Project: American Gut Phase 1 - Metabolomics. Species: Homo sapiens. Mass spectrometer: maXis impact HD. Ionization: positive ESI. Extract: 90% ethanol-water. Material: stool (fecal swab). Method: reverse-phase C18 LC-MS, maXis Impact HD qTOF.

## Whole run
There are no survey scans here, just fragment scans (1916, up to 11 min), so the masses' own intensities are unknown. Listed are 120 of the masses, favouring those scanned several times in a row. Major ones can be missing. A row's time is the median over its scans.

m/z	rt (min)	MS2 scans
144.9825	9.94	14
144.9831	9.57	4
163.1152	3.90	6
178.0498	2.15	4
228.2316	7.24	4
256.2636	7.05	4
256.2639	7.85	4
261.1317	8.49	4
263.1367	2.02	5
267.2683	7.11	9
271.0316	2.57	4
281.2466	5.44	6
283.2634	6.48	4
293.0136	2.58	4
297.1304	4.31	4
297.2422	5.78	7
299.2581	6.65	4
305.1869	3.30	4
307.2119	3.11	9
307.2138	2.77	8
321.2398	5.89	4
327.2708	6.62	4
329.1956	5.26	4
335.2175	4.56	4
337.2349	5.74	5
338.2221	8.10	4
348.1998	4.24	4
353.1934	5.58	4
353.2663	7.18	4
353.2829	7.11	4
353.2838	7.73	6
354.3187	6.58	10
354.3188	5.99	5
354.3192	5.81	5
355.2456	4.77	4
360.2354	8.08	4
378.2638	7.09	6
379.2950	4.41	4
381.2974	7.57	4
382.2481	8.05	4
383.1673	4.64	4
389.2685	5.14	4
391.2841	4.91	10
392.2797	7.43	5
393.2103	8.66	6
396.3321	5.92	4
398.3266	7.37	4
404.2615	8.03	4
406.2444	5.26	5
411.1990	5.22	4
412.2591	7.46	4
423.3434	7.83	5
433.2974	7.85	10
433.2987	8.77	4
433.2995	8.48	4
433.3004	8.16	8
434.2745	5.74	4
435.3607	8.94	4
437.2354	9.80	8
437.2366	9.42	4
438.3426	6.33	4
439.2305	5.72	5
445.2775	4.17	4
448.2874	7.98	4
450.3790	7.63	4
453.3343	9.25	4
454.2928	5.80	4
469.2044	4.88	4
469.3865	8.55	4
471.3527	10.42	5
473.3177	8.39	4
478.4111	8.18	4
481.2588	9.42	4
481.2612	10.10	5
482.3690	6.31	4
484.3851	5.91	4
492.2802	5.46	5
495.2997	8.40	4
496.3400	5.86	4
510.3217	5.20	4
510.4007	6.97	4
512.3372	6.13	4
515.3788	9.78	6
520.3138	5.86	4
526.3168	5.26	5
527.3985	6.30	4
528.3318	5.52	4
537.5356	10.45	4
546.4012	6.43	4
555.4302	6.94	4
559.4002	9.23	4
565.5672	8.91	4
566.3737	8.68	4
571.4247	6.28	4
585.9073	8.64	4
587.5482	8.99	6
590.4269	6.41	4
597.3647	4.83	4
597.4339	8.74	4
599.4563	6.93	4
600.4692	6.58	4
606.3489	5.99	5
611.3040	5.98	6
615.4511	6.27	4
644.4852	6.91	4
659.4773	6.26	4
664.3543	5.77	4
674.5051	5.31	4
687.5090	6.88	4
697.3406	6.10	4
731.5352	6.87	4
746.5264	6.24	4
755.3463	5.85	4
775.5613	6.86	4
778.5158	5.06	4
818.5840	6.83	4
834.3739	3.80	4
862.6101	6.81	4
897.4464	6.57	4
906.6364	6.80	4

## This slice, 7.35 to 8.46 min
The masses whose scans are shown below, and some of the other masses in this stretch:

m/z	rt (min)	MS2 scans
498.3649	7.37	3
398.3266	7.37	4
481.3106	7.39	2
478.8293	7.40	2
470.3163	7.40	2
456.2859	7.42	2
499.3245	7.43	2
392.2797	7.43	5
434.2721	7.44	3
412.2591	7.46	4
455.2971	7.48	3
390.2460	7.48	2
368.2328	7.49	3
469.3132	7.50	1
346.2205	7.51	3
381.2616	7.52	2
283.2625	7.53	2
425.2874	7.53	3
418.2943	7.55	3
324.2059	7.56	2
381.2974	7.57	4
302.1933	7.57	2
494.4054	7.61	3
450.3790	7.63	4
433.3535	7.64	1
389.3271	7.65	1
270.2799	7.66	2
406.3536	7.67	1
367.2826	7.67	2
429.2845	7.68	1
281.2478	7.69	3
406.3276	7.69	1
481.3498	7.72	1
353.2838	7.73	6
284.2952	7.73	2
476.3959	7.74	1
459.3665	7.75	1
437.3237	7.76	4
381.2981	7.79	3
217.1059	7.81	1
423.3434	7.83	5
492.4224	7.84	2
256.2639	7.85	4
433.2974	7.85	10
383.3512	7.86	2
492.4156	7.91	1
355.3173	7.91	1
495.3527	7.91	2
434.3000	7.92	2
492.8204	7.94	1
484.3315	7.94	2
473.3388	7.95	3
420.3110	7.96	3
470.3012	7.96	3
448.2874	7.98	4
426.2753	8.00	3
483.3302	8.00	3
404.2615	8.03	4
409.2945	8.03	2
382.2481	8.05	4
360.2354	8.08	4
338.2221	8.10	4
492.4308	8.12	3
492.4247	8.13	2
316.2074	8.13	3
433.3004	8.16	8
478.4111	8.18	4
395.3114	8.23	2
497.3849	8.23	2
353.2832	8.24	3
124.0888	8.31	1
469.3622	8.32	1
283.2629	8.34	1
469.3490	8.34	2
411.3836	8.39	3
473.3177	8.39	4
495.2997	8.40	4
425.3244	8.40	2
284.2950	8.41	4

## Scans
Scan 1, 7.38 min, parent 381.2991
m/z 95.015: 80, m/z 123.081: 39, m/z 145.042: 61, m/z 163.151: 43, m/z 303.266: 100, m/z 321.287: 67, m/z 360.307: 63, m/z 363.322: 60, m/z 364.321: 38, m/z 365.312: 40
Tentative composition C23H41O4+. This scan alone may not settle the call.

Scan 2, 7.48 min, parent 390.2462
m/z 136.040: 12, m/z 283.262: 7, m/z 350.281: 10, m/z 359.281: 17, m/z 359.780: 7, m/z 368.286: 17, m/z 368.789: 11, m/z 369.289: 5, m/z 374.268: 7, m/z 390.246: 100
Tentative composition C23H36NO2S+. This scan alone may not settle the call.

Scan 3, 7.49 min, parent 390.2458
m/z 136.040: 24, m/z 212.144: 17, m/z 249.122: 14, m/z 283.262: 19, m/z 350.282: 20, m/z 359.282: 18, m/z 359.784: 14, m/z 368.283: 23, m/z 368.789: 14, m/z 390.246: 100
[M+H]+ of C23H35NO2S; best candidate, uncertain: Dalcetrapib, CCC(CC)CC1(C(=O)Nc2ccccc2SC(=O)C(C)C)CCCCC1.

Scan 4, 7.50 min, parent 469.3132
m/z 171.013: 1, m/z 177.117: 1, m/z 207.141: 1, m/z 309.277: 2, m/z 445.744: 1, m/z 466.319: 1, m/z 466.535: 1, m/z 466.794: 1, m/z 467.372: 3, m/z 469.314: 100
Tentative composition C24H46NaO7+. Another ion of the same compound would help confirm this.

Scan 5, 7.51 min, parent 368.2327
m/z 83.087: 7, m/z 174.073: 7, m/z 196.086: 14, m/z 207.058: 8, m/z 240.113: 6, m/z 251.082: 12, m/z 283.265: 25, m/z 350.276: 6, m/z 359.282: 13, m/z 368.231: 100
Not annotated.

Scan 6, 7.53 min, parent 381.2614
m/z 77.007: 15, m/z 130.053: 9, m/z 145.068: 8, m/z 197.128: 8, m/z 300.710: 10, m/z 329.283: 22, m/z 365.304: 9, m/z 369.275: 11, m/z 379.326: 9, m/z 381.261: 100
Tentative composition C20H38NaO5+. Another ion of the same compound would help confirm this.

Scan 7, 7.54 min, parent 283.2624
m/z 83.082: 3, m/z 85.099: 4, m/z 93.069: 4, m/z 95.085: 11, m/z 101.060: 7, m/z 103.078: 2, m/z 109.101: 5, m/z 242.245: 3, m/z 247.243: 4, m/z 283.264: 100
Ion formula C18H35O2+; adduct and structure open.

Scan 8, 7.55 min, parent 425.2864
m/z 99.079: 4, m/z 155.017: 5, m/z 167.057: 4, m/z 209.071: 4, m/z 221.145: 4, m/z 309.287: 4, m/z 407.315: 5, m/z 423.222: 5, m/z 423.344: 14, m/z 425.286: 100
Tentative composition C22H42NaO6+. This scan alone may not settle the call.

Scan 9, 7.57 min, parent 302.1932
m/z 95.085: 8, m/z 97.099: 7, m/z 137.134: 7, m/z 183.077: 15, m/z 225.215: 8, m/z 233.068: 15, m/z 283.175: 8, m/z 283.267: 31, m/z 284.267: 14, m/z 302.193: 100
Low-mass fragments fit 95.085 C7H11+.

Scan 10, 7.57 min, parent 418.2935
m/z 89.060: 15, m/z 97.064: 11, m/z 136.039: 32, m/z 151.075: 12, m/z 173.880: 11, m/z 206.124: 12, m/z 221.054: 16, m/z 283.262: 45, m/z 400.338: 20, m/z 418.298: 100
Low-mass fragments fit 89.060 C4H9O2+. Commonly read as 89.060 (polyethylene glycol unit), though other structures fit.

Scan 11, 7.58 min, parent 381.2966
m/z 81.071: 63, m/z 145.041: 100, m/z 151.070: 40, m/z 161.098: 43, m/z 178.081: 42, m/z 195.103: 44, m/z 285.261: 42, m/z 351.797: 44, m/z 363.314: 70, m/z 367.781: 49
Ion formula C21H42NaO4+; adduct and structure open. Another ion of the same compound would help confirm this.

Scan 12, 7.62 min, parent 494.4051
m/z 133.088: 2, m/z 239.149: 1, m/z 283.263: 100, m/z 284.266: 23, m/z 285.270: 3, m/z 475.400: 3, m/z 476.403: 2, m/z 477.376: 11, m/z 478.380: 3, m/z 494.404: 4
Ion formula C26H56NO7+; adduct and structure open. Much of the strong signal is not assigned to this ion.

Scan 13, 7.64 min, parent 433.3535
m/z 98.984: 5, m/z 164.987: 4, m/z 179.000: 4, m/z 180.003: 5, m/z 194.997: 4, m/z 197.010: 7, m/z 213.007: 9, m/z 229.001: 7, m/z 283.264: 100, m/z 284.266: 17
[M+H]+ of C24H48O6; a weak lead is 2-[2-[2-(2-hydroxyethoxy)ethoxy]ethoxy]ethyl hexadecanoate, CCCCCCCCCCCCCCCC(=O)OCCOCCOCCOCCO or something close to it. This scan alone may not settle the call. Estimated probability 0.58.
Peak assignments:
283.264 = C18H35O2+

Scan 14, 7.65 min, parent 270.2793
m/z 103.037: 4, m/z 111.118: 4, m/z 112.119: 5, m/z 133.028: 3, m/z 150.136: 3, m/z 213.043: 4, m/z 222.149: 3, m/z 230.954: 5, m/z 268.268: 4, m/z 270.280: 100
Ion formula C17H36NO+; adduct and structure open. This scan alone may not settle the call.

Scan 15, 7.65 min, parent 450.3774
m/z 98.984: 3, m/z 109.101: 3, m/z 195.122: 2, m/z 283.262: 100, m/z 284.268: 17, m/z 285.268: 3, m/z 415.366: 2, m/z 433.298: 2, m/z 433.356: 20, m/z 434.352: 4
Comes out with scan 13, and the two masses fit one molecule, C24H48O6, as [M+H]+ there and [M+NH4]+ here. The ion is then C24H52NO6+.

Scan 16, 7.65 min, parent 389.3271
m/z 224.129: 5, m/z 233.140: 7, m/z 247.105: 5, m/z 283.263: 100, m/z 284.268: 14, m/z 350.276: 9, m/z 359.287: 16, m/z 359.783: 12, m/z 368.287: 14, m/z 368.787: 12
Ion C22H45O5+, likely [M+H]+ of C22H44O5; structure open. Estimated probability 0.75.
Peak assignments:
283.263 = C18H35O2+
Candidates for C22H44O5 [M+H]+, with the chance of each:
2-[2-(2-hydroxyethoxy)ethoxy]ethyl hexadecanoate, CCCCCCCCCCCCCCCC(=O)OCCOCCOCCO 0.38
2-(2-hydroxyethoxy)ethyl 12-hydroxyoctadecanoate, CCCCCCC(O)CCCCCCCCCCC(=O)OCCOCCO 0.05
2-[[4-propyl-4-(trimethoxymethyl)dodecoxy]methyl]oxirane, CCCCCCCCC(CCC)(CCCOCC1CO1)C(OC)(OC)OC 0.04
not listed 0.53

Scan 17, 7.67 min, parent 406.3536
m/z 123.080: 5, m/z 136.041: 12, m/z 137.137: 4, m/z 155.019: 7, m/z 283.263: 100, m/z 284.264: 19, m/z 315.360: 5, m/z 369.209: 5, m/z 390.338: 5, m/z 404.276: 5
Elutes with scan 16, and the two masses fit one molecule, C22H44O5, as [M+H]+ there and [M+NH4]+ here. The ion is then C22H48NO5+.

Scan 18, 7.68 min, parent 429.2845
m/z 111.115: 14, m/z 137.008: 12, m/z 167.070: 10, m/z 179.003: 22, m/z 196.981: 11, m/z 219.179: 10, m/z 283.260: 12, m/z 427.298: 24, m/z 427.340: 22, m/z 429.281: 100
Unknown.

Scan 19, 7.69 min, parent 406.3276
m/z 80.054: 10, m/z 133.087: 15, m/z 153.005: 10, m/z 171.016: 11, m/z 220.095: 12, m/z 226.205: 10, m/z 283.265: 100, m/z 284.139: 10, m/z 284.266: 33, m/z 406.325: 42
Tentative composition C23H45NNaO3+. Another ion of the same compound would help confirm this.

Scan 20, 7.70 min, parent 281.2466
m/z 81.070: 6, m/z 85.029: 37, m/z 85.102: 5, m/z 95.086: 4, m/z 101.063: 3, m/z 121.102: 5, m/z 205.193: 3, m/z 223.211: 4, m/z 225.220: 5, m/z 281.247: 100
Tentative composition C18H33O2+. Estimated probability 0.69.
Peak assignments:
281.247 = C18H33O2+ (precursor)
225.220 = C15H29O+
205.193 = C15H25+
121.102 = C9H13+
95.086 = C7H11+
85.102 = C6H13+
85.029 = C4H5O2+
81.070 = C6H9+

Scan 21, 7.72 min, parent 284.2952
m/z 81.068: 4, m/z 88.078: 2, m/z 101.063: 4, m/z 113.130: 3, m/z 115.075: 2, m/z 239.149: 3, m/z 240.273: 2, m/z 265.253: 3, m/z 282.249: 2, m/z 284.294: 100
Tentative composition C18H38NO+.

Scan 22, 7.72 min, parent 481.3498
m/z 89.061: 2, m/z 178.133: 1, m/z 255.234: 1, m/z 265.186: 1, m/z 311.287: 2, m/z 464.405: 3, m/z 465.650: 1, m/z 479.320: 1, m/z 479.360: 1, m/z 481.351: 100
Tentative composition C26H50NaO6+. Another ion of the same compound would help confirm this.

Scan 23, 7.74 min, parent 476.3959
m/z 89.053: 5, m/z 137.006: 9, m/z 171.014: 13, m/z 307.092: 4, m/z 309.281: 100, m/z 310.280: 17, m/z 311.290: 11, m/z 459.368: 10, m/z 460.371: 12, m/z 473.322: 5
Tentative composition C26H54NO6+. This scan alone may not settle the call. Much of the strong signal is not assigned to this ion.

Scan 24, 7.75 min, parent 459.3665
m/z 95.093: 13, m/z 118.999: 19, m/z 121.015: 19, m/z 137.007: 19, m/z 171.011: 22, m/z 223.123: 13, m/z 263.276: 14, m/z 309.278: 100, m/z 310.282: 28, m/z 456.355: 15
Ion C26H51O6+, likely [M+H]+ of C26H50O6; structure open.

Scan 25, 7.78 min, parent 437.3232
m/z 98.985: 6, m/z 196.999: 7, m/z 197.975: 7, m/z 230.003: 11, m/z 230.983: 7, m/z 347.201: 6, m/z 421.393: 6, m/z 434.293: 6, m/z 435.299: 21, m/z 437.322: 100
Tentative composition C24H46NaO5+. Another ion of the same compound would help confirm this.

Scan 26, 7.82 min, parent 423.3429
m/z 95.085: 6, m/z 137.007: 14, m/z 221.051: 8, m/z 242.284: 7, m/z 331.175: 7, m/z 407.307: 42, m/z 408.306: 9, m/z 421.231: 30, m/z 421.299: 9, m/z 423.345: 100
Tentative composition C24H48NaO4+. Another ion of the same compound would help confirm this.

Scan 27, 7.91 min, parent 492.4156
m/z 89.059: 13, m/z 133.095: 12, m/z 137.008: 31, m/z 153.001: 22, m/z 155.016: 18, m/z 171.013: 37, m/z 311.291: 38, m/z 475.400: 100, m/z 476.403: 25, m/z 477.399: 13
Low-mass fragments fit 89.059 C4H9O2+.

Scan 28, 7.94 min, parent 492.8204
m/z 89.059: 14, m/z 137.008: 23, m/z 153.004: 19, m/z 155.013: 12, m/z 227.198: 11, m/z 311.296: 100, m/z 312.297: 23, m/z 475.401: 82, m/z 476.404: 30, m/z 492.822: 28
Low-mass fragments fit 89.059 C4H9O2+.

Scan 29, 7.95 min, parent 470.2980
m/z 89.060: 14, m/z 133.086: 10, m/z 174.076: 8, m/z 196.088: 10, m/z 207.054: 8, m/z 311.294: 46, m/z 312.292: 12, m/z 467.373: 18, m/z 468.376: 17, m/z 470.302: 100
Low-mass fragments fit 133.086 C6H13O3+, 89.060 C4H9O2+. Commonly read as 133.086 (polyethylene glycol unit), 89.060 (polyethylene glycol unit), though other structures fit.

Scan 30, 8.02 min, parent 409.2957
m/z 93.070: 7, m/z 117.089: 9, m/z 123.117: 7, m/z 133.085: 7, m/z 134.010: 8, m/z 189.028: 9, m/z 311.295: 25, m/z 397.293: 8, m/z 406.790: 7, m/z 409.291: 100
Low-mass fragments fit 123.117 C9H15+, 93.070 C7H9+.

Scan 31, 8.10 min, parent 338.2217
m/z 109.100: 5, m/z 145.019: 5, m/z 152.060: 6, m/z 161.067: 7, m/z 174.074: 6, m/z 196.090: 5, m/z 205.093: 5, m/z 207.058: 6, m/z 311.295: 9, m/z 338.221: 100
Low-mass fragments fit 109.100 C8H13+.

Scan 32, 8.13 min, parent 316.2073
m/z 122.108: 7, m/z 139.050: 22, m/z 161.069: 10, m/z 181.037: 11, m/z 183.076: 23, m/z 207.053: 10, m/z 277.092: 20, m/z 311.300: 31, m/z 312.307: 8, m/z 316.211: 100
No confident match or formula.

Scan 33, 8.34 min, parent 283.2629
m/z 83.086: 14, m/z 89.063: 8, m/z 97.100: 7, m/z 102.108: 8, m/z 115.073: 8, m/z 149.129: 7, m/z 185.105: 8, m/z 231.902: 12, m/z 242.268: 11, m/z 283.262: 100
Ion C18H35O2+, likely [M+H]+ of C18H34O2; structure open.

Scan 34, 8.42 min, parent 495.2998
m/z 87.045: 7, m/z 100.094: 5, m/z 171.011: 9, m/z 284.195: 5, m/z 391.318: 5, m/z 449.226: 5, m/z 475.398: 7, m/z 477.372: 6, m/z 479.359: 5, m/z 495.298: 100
Ion formula C29H45NaO3P+; adduct and structure open. Another ion of the same compound would help confirm this.

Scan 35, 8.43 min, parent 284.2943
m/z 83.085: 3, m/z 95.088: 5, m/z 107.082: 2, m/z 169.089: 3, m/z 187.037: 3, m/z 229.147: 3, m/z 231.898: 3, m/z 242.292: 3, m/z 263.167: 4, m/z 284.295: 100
Tentative composition C18H38NO+.

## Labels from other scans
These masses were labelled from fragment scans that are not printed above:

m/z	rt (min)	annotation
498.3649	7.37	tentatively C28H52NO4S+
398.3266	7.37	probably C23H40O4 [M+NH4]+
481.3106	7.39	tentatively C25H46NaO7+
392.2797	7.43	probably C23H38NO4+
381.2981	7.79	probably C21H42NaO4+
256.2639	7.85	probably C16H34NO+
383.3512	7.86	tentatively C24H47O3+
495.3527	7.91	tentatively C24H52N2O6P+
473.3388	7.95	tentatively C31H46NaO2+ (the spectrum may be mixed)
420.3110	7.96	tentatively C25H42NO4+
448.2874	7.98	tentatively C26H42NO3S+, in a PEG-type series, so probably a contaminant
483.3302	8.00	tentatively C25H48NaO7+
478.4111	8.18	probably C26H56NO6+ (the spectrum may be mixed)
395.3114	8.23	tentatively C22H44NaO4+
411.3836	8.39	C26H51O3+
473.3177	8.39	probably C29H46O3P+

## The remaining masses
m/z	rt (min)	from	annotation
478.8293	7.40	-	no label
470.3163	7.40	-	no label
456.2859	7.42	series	likely an ethoxylated polymer, one of a series with steps of C2H4O
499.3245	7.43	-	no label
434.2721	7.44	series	likely an ethoxylated polymer, one of a series with steps of C2H4O
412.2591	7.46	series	likely an ethoxylated polymer, one of a series with steps of C2H4O
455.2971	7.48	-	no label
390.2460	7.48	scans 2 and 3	tentatively Dalcetrapib, C23H35NO2S [M+H]+, though it lies in a PEG-type series
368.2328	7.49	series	likely an ethoxylated polymer, one of a series with steps of C2H4O
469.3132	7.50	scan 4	tentatively C24H46NaO7+
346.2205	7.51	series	likely an ethoxylated polymer, one of a series with steps of C2H4O
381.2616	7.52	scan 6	tentatively C20H38NaO5+
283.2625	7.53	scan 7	probably C18H35O2+
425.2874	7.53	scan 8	tentatively C22H42NaO6+
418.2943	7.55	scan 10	no label
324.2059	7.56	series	likely an ethoxylated polymer, one of a series with steps of C2H4O
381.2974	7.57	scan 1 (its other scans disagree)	tentatively C23H41O4+
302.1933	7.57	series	likely an ethoxylated polymer, one of a series with steps of C2H4O
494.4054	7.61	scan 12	probably C26H56NO7+ (the spectrum may be mixed)
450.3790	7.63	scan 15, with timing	probably [M+NH4]+ of the molecule that gives 433.3535 (C24H48O6), usually a lab contaminant
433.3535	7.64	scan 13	tentatively 2-[2-[2-(2-hydroxyethoxy)ethoxy]ethoxy]ethyl hexadecanoate or an isomer, C24H48O6 [M+H]+, usually a lab contaminant
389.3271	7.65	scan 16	probably C22H44O5 [M+H]+
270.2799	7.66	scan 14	probably C17H36NO+
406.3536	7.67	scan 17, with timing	probably [M+NH4]+ of the molecule that gives 389.3271 (C22H44O5)
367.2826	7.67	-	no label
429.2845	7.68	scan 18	no label
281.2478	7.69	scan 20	tentatively C18H33O2+
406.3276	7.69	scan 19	tentatively C23H45NNaO3+
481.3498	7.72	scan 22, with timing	probably [M+Na]+ of the molecule that gives 459.3665 (C26H50O6)
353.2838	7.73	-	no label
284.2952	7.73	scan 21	tentatively C18H38NO+
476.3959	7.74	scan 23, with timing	probably [M+NH4]+ of the molecule that gives 459.3665 (C26H50O6)
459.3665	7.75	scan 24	probably C26H50O6 [M+H]+
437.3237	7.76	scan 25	tentatively C24H46NaO5+
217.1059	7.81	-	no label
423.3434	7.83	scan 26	tentatively C24H48NaO4+
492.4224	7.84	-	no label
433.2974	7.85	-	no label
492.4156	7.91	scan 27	no label
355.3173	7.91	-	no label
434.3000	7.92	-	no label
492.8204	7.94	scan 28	no label
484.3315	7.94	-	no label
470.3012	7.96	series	likely an ethoxylated polymer, one of a series with steps of C2H4O
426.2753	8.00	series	likely an ethoxylated polymer, one of a series with steps of C2H4O
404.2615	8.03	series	likely an ethoxylated polymer, one of a series with steps of C2H4O
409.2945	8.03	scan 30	no label
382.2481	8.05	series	likely an ethoxylated polymer, one of a series with steps of C2H4O
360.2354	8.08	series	likely an ethoxylated polymer, one of a series with steps of C2H4O
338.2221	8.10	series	likely an ethoxylated polymer, one of a series with steps of C2H4O
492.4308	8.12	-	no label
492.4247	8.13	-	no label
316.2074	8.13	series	likely an ethoxylated polymer, one of a series with steps of C2H4O
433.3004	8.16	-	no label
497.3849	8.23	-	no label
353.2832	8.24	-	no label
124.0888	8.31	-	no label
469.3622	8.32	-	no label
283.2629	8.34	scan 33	probably C18H34O2 [M+H]+
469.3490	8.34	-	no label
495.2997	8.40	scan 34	probably C29H45NaO3P+
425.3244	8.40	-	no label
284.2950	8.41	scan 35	tentatively C18H38NO+

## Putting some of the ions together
- At 7.64 min, 2 masses probably come from one molecule, tentatively 2-[2-[2-(2-hydroxyethoxy)ethoxy]ethoxy]ethyl hexadecanoate or an isomer (C24H48O6), usually a lab contaminant: 433.3535 [M+H]+ and 450.3790 [M+NH4]+.
- At 7.65 min, 2 masses probably come from one molecule, C22H44O5: 389.3271 [M+H]+ and 406.3536 [M+NH4]+.
- At 7.75 min, 3 masses probably come from one molecule, C26H50O6: 459.3665 [M+H]+, 481.3498 [M+Na]+ and 476.3959 [M+NH4]+.